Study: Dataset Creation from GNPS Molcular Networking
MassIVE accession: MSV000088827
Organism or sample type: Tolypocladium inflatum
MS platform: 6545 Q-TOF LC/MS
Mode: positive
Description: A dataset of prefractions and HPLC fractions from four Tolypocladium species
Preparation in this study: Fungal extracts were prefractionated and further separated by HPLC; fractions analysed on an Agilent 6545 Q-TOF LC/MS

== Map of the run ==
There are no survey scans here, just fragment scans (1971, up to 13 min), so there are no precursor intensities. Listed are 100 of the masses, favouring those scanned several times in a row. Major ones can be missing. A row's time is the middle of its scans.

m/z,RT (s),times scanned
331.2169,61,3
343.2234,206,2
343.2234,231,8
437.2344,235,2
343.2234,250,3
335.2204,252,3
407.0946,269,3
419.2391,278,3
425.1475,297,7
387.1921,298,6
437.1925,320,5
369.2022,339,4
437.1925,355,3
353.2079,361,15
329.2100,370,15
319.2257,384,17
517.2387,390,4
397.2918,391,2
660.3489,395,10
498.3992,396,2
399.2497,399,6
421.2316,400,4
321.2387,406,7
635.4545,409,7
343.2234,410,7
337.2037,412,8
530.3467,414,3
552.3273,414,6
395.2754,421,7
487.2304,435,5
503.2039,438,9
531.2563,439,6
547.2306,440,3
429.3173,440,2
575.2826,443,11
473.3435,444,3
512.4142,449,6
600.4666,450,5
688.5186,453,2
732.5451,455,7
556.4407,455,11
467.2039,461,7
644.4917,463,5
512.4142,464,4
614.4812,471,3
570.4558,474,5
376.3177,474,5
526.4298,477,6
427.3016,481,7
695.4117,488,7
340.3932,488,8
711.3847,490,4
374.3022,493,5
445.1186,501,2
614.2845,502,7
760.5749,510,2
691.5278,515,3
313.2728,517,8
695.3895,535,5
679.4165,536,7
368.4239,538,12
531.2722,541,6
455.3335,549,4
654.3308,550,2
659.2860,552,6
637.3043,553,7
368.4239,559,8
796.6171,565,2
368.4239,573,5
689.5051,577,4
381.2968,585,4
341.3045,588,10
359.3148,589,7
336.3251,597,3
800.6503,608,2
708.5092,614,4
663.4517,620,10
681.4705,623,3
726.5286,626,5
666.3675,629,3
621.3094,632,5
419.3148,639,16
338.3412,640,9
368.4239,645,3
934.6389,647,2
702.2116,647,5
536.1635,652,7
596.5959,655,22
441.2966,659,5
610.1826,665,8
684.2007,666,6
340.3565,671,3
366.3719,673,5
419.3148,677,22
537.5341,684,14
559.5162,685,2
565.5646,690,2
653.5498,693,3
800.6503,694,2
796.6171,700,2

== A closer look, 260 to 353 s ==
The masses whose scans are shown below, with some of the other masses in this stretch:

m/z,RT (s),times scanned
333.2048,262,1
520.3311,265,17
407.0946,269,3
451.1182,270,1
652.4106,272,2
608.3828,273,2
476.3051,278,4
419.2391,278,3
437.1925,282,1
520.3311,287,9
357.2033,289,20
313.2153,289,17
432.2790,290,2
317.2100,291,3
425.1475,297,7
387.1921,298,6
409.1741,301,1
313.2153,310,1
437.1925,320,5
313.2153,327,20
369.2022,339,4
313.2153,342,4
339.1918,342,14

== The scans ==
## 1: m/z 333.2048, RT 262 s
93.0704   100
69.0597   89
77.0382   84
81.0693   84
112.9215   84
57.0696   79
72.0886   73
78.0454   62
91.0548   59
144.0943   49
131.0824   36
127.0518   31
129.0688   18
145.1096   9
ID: Best ion formula, uncertain: C20H29O4+.
Peak assignments: 129.0688 C10H9+; 93.0704 C7H9+; 91.0548 C7H7+; 81.0693 C6H9+; 78.0454 C6H6+•; 77.0382 C6H5+; 57.0696 C4H9+

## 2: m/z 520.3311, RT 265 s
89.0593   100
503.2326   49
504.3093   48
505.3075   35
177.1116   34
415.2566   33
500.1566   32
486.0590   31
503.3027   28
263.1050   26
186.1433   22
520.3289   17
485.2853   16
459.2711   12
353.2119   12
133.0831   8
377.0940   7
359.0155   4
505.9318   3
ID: Best ion formula, uncertain: C22H50NO12+.

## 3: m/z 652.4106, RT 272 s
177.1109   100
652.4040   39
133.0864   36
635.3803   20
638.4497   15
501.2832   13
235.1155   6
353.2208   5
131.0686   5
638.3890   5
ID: [M+NH4]+ of C28H58O15, probably HO-PEG14-OH, OCCOCCOCCOCCOCCOCCOCCOCCOCCOCCOCCOCCOCCOCCO.
Peak assignments: 652.4040 precursor; 635.3803 C28H59O15+; 177.1109 C8H17O4+; 133.0864 C6H13O3+
Possible structures for C28H58O15 [M+NH4]+ (probability): HO-PEG14-OH, OCCOCCOCCOCCOCCOCCOCCOCCOCCOCCOCCOCCOCCOCCO 0.83; other 0.17

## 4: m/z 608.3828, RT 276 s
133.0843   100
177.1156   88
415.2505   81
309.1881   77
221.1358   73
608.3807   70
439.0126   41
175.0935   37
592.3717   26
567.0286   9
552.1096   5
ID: Best ion formula, uncertain: C26H58NO14+.

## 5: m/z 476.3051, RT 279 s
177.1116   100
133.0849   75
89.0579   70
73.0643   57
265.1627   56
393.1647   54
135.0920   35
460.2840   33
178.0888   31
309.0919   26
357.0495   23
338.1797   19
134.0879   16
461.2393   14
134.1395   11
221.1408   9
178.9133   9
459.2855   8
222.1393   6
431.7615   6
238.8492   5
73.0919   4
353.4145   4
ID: [M+NH4]+ of C20H42O11, probably decaethylene glycol, OCCOCCOCCOCCOCCOCCOCCOCCOCCOCCO. Some main peaks are unassigned, so the spectrum may be mixed.

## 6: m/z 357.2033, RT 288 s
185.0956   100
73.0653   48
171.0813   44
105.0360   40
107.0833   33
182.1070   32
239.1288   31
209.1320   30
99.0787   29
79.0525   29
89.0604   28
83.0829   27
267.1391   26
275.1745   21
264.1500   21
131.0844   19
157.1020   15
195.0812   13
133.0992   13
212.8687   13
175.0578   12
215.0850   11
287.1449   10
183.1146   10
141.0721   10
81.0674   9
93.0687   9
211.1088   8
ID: Best ion formula, uncertain: C20H30NaO4+.
Peak assignments: 239.1288 C13H19O4+; 211.1088 C13H16NaO+; 195.0812 C14H11O+; 185.0956 C13H13O+; 171.0813 C12H11O+; 157.1020 C12H13+; 131.0844 C10H11+; 93.0687 C7H9+; 73.0653 C4H9O+

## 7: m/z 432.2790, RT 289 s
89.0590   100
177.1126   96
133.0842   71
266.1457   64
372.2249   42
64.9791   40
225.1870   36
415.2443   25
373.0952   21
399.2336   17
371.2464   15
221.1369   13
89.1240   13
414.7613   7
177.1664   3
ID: Composition C18H42NO10+; not identified further. This scan alone may not settle the call.

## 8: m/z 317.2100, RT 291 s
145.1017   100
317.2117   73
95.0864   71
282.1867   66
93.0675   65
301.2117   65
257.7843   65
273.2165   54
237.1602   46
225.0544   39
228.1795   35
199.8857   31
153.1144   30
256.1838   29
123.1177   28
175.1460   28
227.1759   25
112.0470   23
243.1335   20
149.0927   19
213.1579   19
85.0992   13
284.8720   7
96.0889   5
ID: Composition C20H29O3+; not identified further. This scan alone may not settle the call. Some main peaks are unassigned, so the spectrum may be mixed.

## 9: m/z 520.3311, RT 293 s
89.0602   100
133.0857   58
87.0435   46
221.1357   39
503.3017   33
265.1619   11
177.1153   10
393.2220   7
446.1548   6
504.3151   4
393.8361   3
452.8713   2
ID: C22H46O12, seen as [M+NH4]+; assigned to undecaethylene glycol, OCCOCCOCCOCCOCCOCCOCCOCCOCCOCCOCCO. Class: Organooxygen compounds.
Peak assignments: 133.0857 C6H13O3+; 89.0602 C4H9O2+; 87.0435 C4H7O2+
Possible structures for C22H46O12 [M+NH4]+ (probability): undecaethylene glycol, OCCOCCOCCOCCOCCOCCOCCOCCOCCOCCOCCO 0.93; other 0.07

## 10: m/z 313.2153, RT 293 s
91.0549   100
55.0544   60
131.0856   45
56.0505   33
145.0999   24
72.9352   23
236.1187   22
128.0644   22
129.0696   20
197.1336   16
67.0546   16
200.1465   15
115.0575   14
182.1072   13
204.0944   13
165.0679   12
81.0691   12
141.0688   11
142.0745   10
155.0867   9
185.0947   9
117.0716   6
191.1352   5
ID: Composition C21H29O2+; not identified further.
Peak assignments: 185.0947 C13H13O+; 141.0688 C11H9+; 131.0856 C10H11+; 129.0696 C10H9+; 91.0549 C7H7+; 81.0691 C6H9+; 67.0546 C5H7+; 55.0544 C4H7+

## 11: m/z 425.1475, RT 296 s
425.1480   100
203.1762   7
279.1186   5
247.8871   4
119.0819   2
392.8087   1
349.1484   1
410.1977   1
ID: Best ion formula, uncertain: C21H26KN2O5+. Another ion of the same compound would help confirm this.

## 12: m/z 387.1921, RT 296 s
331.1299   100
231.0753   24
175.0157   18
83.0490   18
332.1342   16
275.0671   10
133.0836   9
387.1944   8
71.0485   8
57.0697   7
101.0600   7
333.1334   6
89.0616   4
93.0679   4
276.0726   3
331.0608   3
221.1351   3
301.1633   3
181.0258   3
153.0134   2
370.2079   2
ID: Best ion formula, uncertain: C21H27N2O5+. This scan alone may not settle the call.
Peak assignments: 387.1944 precursor; 331.1299 C17H19N2O5+; 275.0671 C13H11N2O5+; 231.0753 C12H11N2O3+; 101.0600 C5H9O2+; 83.0490 C5H7O+; 71.0485 C4H7O+; 57.0697 C4H9+

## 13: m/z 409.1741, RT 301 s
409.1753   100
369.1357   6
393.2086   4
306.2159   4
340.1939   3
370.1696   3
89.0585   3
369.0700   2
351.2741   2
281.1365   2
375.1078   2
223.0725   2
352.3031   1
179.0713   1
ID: Best ion formula, uncertain: C19H31NaO6P+. Another ion of the same compound would help confirm this.

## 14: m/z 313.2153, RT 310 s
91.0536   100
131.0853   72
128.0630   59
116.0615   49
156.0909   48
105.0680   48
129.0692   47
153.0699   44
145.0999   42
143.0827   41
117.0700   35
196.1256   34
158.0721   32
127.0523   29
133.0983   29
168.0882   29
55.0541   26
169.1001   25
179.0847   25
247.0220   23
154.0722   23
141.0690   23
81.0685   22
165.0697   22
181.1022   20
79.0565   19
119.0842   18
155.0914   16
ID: Composition C21H29O2+; not identified further. Class: Steroids and steroid derivatives.
Peak assignments: 196.1256 C15H16+•; 169.1001 C13H13+; 165.0697 C13H9+; 158.0721 C11H10O+•; 153.0699 C12H9+; 141.0690 C11H9+; 131.0853 C10H11+; 129.0692 C10H9+; 117.0700 C9H9+; 116.0615 C9H8+•; 91.0536 C7H7+; 55.0541 C4H7+
Possible structures for C21H28O2 [M+H]+ (probability): C#CC1CC2(C)C(=CCC3C4CCC(=O)C4(C)CCC32)CC1O 0.09; C#CC1C2=CCC3C4CCC(=O)C4(C)CCC3C2(C)CCC1O 0.05; other 0.86

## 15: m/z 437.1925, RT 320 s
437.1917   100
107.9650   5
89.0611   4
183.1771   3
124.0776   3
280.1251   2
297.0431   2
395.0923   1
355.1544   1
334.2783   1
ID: Best ion formula, uncertain: C24H30NaO6+. This scan alone may not settle the call.

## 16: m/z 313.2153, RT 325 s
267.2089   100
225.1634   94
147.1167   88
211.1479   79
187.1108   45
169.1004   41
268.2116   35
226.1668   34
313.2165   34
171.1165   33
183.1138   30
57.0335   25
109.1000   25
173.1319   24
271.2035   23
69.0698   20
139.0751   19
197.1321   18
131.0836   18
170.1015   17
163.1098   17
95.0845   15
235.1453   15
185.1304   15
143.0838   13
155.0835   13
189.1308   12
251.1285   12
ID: Composition C21H29O2+; not identified further. Class: Prenol lipids.
Peak assignments: 313.2165 precursor; 271.2035 C19H27O+; 267.2089 C20H27+; 225.1634 C17H21+; 211.1479 C16H19+; 197.1321 C15H17+; 187.1108 C13H15O+; 173.1319 C13H17+; 171.1165 C13H15+; 169.1004 C13H13+; 147.1167 C11H15+; 139.0751 C8H11O2+; 95.0845 C7H11+; 69.0698 C5H9+; 57.0335 C3H5O+

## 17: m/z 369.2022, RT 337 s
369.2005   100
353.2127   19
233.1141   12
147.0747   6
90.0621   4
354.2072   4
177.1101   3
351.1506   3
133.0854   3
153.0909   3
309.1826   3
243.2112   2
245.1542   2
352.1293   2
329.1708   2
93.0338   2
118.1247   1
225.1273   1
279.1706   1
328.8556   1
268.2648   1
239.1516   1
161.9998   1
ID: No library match. No formula scored well. Mass differences fit C2H4O2 to 309.1826. Fragments with one fitting formula: 93.0338 C6H5O+.

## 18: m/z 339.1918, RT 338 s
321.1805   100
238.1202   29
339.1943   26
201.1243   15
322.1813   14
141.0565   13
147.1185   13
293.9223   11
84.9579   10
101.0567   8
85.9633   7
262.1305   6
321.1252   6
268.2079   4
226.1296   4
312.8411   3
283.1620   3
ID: Best ion formula, uncertain: C20H28NaO3+. This scan alone may not settle the call.
Peak assignments: 339.1943 precursor; 321.1805 C20H26NaO2+; 201.1243 C12H18NaO+
Possible structures for C20H28O3 [M+Na]+ (probability): CC(C)(O)c1ccc2c(c1)CCC1C(C)(C(=O)O)CCCC21C 0.28; CC(C)c1ccc2c(c1)C(O)CC1C(C)(C(=O)O)CCCC21C 0.03; other 0.69

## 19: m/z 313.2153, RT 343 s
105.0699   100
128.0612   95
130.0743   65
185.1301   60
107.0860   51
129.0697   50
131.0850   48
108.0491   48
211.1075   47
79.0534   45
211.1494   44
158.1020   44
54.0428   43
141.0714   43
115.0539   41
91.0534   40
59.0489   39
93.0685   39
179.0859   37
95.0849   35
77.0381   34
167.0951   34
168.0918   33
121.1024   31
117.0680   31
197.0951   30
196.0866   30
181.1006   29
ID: Composition C21H29O2+; not identified further.

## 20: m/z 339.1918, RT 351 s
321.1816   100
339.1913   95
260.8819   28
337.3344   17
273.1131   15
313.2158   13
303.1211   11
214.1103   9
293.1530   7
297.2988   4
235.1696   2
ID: Best ion formula, uncertain: C20H28NaO3+. This scan alone may not settle the call.
Peak assignments: 339.1913 precursor; 321.1816 C20H26NaO2+
Possible structures for C20H28O3 [M+Na]+ (probability): CC(C)(O)c1ccc2c(c1)CCC1C(C)(C(=O)O)CCCC21C 0.28; CC(C)c1ccc2c(c1)C(O)CC1C(C)(C(=O)O)CCCC21C 0.05; other 0.67

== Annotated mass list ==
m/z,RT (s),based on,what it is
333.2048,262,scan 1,tentatively C20H29O4+
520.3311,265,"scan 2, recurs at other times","tentatively C22H50NO12+ (perhaps background, or a peak's tail)"
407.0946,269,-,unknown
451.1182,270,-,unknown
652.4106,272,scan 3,"likely HO-PEG14-OH, C28H58O15 [M+NH4]+, usually a lab contaminant"
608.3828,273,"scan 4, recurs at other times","tentatively C26H58NO14+ (perhaps background, or a peak's tail)"
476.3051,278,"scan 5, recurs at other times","likely decaethylene glycol, C20H42O11 [M+NH4]+ (the spectrum may be mixed), usually a lab contaminant (perhaps background, or a peak's tail)"
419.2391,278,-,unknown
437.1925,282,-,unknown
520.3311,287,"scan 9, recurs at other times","undecaethylene glycol, C22H46O12 [M+NH4]+, usually a lab contaminant (perhaps background, or a peak's tail)"
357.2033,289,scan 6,tentatively C20H30NaO4+
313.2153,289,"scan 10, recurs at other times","C21H29O2+ (perhaps background, or a peak's tail)"
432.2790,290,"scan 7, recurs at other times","probably C18H42NO10+ (perhaps background, or a peak's tail)"
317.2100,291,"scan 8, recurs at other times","probably C20H29O3+ (the spectrum may be mixed) (perhaps background, or a peak's tail)"
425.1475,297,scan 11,tentatively C21H26KN2O5+
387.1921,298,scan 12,tentatively C21H27N2O5+
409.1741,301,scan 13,tentatively C19H31NaO6P+
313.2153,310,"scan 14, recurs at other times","C21H29O2+ (perhaps background, or a peak's tail)"
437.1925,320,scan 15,tentatively C24H30NaO6+
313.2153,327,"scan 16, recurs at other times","C21H29O2+ (perhaps background, or a peak's tail)"
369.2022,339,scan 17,unknown
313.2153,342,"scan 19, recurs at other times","probably C21H29O2+ (perhaps background, or a peak's tail)"
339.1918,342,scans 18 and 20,tentatively C20H28NaO3+